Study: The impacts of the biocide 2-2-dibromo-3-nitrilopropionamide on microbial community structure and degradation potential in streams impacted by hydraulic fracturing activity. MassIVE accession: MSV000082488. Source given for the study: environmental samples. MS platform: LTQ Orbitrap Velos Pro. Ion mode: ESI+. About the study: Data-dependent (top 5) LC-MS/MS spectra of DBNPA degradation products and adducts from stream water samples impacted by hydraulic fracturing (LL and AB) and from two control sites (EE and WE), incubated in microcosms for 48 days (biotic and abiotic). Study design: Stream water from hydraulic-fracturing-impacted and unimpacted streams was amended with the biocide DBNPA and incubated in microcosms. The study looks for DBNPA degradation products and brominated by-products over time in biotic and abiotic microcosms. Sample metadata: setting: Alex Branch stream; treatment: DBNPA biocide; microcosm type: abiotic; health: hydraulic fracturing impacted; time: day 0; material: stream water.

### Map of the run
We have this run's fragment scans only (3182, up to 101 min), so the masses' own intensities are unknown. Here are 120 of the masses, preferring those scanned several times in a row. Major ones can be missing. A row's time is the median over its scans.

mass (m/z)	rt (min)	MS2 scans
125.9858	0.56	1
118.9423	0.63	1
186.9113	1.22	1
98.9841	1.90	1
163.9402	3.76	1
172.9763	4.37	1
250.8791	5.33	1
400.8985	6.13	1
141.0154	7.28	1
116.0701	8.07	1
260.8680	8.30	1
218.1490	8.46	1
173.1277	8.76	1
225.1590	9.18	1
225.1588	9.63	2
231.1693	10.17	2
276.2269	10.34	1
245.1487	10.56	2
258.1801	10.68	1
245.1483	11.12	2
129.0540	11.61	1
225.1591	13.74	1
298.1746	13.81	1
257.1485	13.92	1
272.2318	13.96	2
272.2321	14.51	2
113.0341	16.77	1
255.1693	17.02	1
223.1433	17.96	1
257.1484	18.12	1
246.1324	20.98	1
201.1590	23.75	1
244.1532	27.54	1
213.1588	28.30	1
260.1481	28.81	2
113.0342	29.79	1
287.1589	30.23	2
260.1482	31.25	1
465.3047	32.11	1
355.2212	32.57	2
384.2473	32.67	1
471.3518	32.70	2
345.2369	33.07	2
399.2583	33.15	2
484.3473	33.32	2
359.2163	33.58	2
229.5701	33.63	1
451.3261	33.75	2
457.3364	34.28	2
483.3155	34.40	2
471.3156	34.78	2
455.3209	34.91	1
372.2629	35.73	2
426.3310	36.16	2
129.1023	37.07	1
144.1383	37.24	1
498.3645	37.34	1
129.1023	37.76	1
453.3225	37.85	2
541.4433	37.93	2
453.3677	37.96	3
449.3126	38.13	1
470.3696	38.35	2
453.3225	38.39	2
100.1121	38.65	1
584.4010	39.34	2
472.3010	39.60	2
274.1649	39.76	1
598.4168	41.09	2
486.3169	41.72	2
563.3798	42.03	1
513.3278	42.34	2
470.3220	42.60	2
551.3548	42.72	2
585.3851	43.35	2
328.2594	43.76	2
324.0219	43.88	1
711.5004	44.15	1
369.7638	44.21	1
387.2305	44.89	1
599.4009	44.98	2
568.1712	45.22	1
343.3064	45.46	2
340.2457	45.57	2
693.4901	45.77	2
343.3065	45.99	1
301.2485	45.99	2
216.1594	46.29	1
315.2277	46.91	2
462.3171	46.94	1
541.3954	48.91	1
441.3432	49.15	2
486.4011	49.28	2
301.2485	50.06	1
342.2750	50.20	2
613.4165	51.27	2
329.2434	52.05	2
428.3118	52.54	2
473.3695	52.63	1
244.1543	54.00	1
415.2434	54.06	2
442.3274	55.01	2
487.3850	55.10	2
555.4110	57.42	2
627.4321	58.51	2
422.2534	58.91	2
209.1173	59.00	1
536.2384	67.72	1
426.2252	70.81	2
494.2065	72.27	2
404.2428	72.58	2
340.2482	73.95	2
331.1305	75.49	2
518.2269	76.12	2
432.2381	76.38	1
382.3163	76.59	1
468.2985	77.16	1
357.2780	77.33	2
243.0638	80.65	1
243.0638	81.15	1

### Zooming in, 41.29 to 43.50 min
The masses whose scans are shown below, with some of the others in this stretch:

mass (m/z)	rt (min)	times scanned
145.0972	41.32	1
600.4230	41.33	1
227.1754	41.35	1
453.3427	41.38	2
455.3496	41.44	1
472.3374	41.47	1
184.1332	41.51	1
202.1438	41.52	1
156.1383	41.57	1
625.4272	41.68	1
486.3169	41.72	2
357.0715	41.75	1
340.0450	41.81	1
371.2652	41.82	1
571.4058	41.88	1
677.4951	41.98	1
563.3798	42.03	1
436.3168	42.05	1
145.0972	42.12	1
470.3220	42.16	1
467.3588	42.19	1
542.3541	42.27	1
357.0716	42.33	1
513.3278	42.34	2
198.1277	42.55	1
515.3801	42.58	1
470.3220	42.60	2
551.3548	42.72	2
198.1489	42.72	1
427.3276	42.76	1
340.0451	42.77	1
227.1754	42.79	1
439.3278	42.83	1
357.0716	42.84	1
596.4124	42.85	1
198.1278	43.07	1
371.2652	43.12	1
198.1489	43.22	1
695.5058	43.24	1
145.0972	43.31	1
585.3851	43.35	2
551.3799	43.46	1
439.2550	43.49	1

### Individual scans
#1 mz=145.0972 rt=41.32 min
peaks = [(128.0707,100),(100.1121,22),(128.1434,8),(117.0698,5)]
[M+H]+ of C6H12N2O2; best candidate, uncertain: Adipamide, NC(=O)CCCCC(N)=O.
Annotated peaks: 128.0707: C6H10NO2+ loss of NH3
Chance of each structure for C6H12N2O2 [M+H]+: 0.65 Adipamide, NC(=O)CCCCC(N)=O; 0.35 other

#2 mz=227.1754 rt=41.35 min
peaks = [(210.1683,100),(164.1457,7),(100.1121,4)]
Best ion formula, uncertain: C12H23N2O2+. This spectrum alone may not be enough to confirm it. Some main peaks are unassigned, so the spectrum may be mixed.

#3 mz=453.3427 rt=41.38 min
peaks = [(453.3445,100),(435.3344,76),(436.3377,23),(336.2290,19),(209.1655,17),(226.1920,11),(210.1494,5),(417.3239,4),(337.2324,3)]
[M+H]+ of C24H44N4O4; best candidate, uncertain: O=C1CCCCC(=O)NCCCCCCNC(=O)CCCCC(=O)NCCCCCCN1. Likely class: Lactams.
Annotated peaks: 209.1655: C12H21N2O+; 210.1494: C12H20NO2+; 226.1920: C12H24N3O+; 336.2290: C18H30N3O3+ loss of C6H15NO; 417.3239: C24H41N4O2+ loss of 2 H2O; 435.3344: C24H43N4O3+ loss of H2O; 453.3445: C24H45N4O4+ precursor
Chance of each structure for C24H44N4O4 [M+H]+: 0.65 O=C1CCCCC(=O)NCCCCCCNC(=O)CCCCC(=O)NCCCCCCN1; 0.08 O=C1CCCCCNC(=O)CCCCCNC(=O)CCCCCNC(=O)CCCCCN1; 0.27 other

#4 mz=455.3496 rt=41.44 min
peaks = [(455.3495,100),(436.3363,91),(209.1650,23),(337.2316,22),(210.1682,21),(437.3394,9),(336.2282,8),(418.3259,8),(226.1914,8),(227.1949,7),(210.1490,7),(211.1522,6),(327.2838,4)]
Best ion formula, uncertain: C24H45N4O4+. What was isolated is the M+2 isotope of that ion.

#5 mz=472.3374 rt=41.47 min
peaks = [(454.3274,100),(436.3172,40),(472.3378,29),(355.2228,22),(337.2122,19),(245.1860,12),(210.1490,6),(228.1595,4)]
Ion C24H46N3O6+, likely [M+H]+ of C24H45N3O6; structure open.
Annotated peaks: 210.1490: C12H20NO2+; 228.1595: C12H22NO3+; 245.1860: C12H25N2O3+; 355.2228: C18H31N2O5+ loss of C6H15NO; 436.3172: C24H42N3O4+ loss of 2 H2O; 454.3274: C24H44N3O5+ loss of H2O; 472.3378: C24H46N3O6+ precursor

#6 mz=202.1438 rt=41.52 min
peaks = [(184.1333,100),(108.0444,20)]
Ion C10H20NO3+, likely [M+H]+ of C10H19NO3; structure open.
Annotated peaks: 108.0444: C6H6NO+; 184.1333: C10H18NO2+ loss of H2O

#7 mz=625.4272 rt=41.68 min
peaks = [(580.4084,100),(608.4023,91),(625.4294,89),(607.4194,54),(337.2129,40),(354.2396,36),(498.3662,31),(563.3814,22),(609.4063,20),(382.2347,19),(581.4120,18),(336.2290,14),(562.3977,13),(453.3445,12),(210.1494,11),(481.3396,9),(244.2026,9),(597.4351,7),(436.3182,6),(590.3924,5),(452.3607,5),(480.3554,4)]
Precursor loses NH3 to 608.4023, H2O to 607.4194, CH3NO to 580.4084. No confident formula. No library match.

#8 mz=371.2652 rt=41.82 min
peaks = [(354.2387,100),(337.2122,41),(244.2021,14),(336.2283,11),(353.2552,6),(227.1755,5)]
Tentatively N'-[6-[(6-amino-6-oxohexanoyl)amino]hexyl]hexanediamide, NC(=O)CCCCC(=O)NCCCCCCNC(=O)CCCCC(N)=O or a related isomer (C18H34N4O4, [M+H]+).
Annotated peaks: 227.1755: C12H23N2O2+ loss of C6H12N2O2; 244.2021: C12H26N3O2+ loss of C6H9NO2; 336.2283: C18H30N3O3+ loss of H2O + NH3; 353.2552: C18H33N4O3+ loss of H2O; 354.2387: C18H32N3O4+ loss of NH3
Chance of each structure for C18H34N4O4 [M+H]+: 0.39 N'-[6-[(6-amino-6-oxohexanoyl)amino]hexyl]hexanediamide, NC(=O)CCCCC(=O)NCCCCCCNC(=O)CCCCC(N)=O; 0.61 other

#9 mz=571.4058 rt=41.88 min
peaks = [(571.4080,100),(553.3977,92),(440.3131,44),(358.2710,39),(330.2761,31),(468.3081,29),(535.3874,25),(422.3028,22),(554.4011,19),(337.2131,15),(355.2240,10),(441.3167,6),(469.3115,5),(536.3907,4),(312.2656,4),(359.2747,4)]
Precursor loses H2O to 553.3977, 2 H2O to 535.3874. Candidate ion formulas, none certain: C29H55N4O7+, score 0.50. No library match.

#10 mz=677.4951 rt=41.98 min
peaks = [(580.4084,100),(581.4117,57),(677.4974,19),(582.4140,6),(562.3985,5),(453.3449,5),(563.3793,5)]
Candidate ion formulas, none certain: C35H69N2O10+, score 0.17. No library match.

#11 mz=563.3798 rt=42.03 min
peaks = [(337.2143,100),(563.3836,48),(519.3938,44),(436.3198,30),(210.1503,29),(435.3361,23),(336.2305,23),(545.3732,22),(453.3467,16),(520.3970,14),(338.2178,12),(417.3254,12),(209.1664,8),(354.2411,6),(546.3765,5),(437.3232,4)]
Candidate ion formulas, none certain: C28H56N2O7P+, score 0.09. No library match.

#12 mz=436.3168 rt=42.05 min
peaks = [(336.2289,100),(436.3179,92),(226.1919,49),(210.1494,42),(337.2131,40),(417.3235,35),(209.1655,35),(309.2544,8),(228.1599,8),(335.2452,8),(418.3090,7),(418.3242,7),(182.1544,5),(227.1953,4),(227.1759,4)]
Best ion formula, uncertain: C24H42N3O4+.
Annotated peaks: 182.1544: C11H20NO+; 209.1655: C12H21N2O+; 210.1494: C12H20NO2+; 226.1919: C12H24N3O+; 227.1759: C12H23N2O2+; 228.1599: C12H22NO3+; 309.2544: C18H33N2O2+ loss of C6H9NO2; 336.2289: C18H30N3O3+ loss of C6H12O; 337.2131: C18H29N2O4+ loss of C6H13N; 418.3090: C24H40N3O3+ loss of H2O; 436.3179: C24H42N3O4+ precursor

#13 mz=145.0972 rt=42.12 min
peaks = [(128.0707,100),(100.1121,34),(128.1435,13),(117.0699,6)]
[M+H]+ of C6H12N2O2; best candidate, uncertain: Adipamide, NC(=O)CCCCC(N)=O.
Annotated peaks: 128.0707: C6H10NO2+ loss of NH3
Chance of each structure for C6H12N2O2 [M+H]+: 0.65 Adipamide, NC(=O)CCCCC(N)=O; 0.35 other

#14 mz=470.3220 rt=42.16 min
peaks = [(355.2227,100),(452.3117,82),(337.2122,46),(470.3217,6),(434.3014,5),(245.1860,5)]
Ion C24H44N3O6+, likely [M+H]+ of C24H43N3O6; structure open.
Annotated peaks: 245.1860: C12H25N2O3+; 337.2122: C18H29N2O4+ loss of C6H15NO2; 355.2227: C18H31N2O5+ loss of C6H13NO; 434.3014: C24H40N3O4+ loss of 2 H2O; 452.3117: C24H42N3O5+ loss of H2O; 470.3217: C24H44N3O6+ precursor

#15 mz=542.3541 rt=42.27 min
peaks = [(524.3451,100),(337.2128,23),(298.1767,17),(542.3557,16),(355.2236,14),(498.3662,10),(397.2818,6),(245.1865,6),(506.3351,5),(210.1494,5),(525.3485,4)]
Precursor loses H2O to 524.3451, CO2 to 498.3662. No confident formula. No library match.

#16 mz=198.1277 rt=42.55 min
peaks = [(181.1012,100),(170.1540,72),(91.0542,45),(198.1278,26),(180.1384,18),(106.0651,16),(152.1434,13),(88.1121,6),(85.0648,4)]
Tentatively Dibenzylamine, c1ccc(CNCc2ccccc2)cc1 or a related isomer (C14H15N, [M+H]+).
Annotated peaks: 91.0542: C7H7+ loss of C7H9N; 106.0651: C7H8N+ loss of C7H8; 181.1012: C14H13+ loss of NH3; 198.1278: C14H16N+ precursor
Chance of each structure for C14H15N [M+H]+: 0.38 Dibenzylamine, c1ccc(CNCc2ccccc2)cc1; 0.62 other

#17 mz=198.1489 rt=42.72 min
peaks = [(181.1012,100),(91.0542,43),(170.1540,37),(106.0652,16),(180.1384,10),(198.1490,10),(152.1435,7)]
The ion is C11H20NO2+.

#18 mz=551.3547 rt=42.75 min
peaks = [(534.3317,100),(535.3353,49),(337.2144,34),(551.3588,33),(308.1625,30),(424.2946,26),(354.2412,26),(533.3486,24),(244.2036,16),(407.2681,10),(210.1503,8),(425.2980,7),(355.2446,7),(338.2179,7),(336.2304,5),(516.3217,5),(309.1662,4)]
Best ion formula, uncertain: C27H47N6O6+.
Annotated peaks: 337.2144: C18H29N2O4+; 534.3317: C27H44N5O6+ loss of NH3; 551.3588: C27H47N6O6+ precursor

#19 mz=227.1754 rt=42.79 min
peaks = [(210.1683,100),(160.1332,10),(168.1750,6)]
Best ion formula, uncertain: C12H23N2O2+. This spectrum alone may not be enough to confirm it. Some main peaks are unassigned, so the spectrum may be mixed.

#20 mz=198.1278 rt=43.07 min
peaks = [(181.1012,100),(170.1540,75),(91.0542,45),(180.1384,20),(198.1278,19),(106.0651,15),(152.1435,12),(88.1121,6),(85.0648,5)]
Tentatively Dibenzylamine, c1ccc(CNCc2ccccc2)cc1 or a related isomer (C14H15N, [M+H]+). Likely class: Benzene and substituted derivatives.
Annotated peaks: 91.0542: C7H7+ loss of C7H9N; 106.0651: C7H8N+ loss of C7H8; 181.1012: C14H13+ loss of NH3; 198.1278: C14H16N+ precursor
Chance of each structure for C14H15N [M+H]+: 0.38 Dibenzylamine, c1ccc(CNCc2ccccc2)cc1; 0.62 other

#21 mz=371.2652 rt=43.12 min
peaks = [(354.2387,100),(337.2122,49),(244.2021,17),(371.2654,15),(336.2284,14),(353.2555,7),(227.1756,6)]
Tentatively N'-[6-[(6-amino-6-oxohexanoyl)amino]hexyl]hexanediamide, NC(=O)CCCCC(=O)NCCCCCCNC(=O)CCCCC(N)=O or a related isomer (C18H34N4O4, [M+H]+).
Annotated peaks: 227.1756: C12H23N2O2+ loss of C6H12N2O2; 244.2021: C12H26N3O2+ loss of C6H9NO2; 336.2284: C18H30N3O3+ loss of H2O + NH3; 353.2555: C18H33N4O3+ loss of H2O; 354.2387: C18H32N3O4+ loss of NH3; 371.2654: C18H35N4O4+ precursor
Chance of each structure for C18H34N4O4 [M+H]+: 0.39 N'-[6-[(6-amino-6-oxohexanoyl)amino]hexyl]hexanediamide, NC(=O)CCCCC(=O)NCCCCCCNC(=O)CCCCC(N)=O; 0.61 other

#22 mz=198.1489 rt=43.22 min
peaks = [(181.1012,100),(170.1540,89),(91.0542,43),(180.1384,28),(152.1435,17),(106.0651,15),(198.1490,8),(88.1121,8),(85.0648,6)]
The ion is C11H20NO2+.
Annotated peaks: 85.0648: C5H9O+ loss of C6H11NO; 88.1121: C5H14N+ loss of C6H6O2; 91.0542: C7H7+; 106.0651: C7H8N+; 152.1435: C10H18N+ loss of CH2O2; 170.1540: C10H20NO+ loss of CO; 180.1384: C11H18NO+ loss of H2O; 198.1490: C11H20NO2+ precursor

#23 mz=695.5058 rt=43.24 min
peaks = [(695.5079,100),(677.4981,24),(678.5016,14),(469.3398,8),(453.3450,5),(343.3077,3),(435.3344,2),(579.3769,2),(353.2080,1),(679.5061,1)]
Best ion formula, uncertain: C36H67N6O7+.
Annotated peaks: 343.3077: C18H39N4O2+; 453.3450: C24H45N4O4+; 469.3398: C24H45N4O5+; 579.3769: C30H51N4O7+ loss of C6H16N2; 677.4981: C36H65N6O6+ loss of H2O; 678.5016: C36H66N6O6+•; 695.5079: C36H67N6O7+ precursor

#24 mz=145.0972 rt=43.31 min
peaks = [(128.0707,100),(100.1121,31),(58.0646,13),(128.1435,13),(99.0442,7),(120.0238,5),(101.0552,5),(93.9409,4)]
[M+H]+ of C6H12N2O2; best candidate, uncertain: Adipamide, NC(=O)CCCCC(N)=O.
Annotated peaks: 58.0646: C3H8N+ loss of C3H5NO2; 99.0442: C5H7O2+ loss of CH6N2; 128.0707: C6H10NO2+ loss of NH3
Chance of each structure for C6H12N2O2 [M+H]+: 0.63 Adipamide, NC(=O)CCCCC(N)=O; 0.37 other

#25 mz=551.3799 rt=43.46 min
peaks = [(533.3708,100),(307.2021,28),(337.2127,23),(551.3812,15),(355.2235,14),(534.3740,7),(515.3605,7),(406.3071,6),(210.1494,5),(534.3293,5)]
Precursor loses H2O to 533.3708. Candidate ion formulas, none certain: C29H51N4O6+, score 0.51; C27H56N2O7P+, score 0.43. If right, neutral C29H50N4O6, [M+H]+. Assuming C29H51N4O6+: fragment formulas: 533.3708 C29H49N4O5+, 515.3605 C29H47N4O4+, 406.3071 C23H40N3O3+, 355.2235 C18H31N2O5+, 337.2127 C18H29N2O4+, 307.2021 C17H27N2O3+, 210.1494 C12H20NO2+. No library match.

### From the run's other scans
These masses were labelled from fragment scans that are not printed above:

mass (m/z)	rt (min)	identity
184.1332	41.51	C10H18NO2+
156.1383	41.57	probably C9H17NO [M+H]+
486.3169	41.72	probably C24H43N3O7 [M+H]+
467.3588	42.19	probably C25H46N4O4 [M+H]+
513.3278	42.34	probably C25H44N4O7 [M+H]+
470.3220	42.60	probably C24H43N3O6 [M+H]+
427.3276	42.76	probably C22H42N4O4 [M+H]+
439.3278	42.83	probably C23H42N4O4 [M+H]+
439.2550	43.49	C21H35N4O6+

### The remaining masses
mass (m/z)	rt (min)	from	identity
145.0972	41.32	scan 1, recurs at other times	tentatively Adipamide, C6H12N2O2 [M+H]+ (perhaps background, or a peak's tail)
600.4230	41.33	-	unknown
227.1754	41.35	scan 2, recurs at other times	tentatively C12H23N2O2+ (the spectrum may be mixed) (perhaps background, or a peak's tail)
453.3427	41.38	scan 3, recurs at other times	tentatively O=C1CCCCC(=O)NCCCCCCNC(=O)CCCCC(=O)NCCCCCCN1, C24H44N4O4 [M+H]+, usually a lab contaminant (perhaps background, or a peak's tail)
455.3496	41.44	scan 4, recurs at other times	perhaps an isotope peak of C24H45N4O4+ (perhaps background, or a peak's tail)
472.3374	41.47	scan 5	probably C24H45N3O6 [M+H]+
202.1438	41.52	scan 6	probably C10H19NO3 [M+H]+
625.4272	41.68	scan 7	unknown
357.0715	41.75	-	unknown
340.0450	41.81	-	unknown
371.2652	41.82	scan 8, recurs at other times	tentatively N'-[6-[(6-amino-6-oxohexanoyl)amino]hexyl]hexanediamide or an isomer, C18H34N4O4 [M+H]+, usually a lab contaminant (perhaps background, or a peak's tail)
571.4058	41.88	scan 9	unknown
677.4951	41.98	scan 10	unknown
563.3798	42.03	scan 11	unknown
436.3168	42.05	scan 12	tentatively C24H42N3O4+
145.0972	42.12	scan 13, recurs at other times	tentatively Adipamide, C6H12N2O2 [M+H]+ (perhaps background, or a peak's tail)
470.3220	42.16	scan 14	probably C24H43N3O6 [M+H]+
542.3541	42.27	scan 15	unknown
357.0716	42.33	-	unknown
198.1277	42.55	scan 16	tentatively Dibenzylamine or an isomer, C14H15N [M+H]+, usually a lab contaminant
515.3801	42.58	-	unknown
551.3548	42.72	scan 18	tentatively C27H47N6O6+
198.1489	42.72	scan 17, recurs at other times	probably C11H20NO2+ (perhaps background, or a peak's tail)
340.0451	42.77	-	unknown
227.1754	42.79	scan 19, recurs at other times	tentatively C12H23N2O2+ (the spectrum may be mixed) (perhaps background, or a peak's tail)
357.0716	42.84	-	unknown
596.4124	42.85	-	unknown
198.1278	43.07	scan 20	tentatively Dibenzylamine or an isomer, C14H15N [M+H]+, usually a lab contaminant
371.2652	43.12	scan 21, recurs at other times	tentatively N'-[6-[(6-amino-6-oxohexanoyl)amino]hexyl]hexanediamide or an isomer, C18H34N4O4 [M+H]+, usually a lab contaminant (perhaps background, or a peak's tail)
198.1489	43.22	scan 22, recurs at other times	C11H20NO2+ (perhaps background, or a peak's tail)
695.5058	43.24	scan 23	tentatively C36H67N6O7+
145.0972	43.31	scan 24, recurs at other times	tentatively Adipamide, C6H12N2O2 [M+H]+ (perhaps background, or a peak's tail)
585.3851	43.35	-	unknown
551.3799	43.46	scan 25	unknown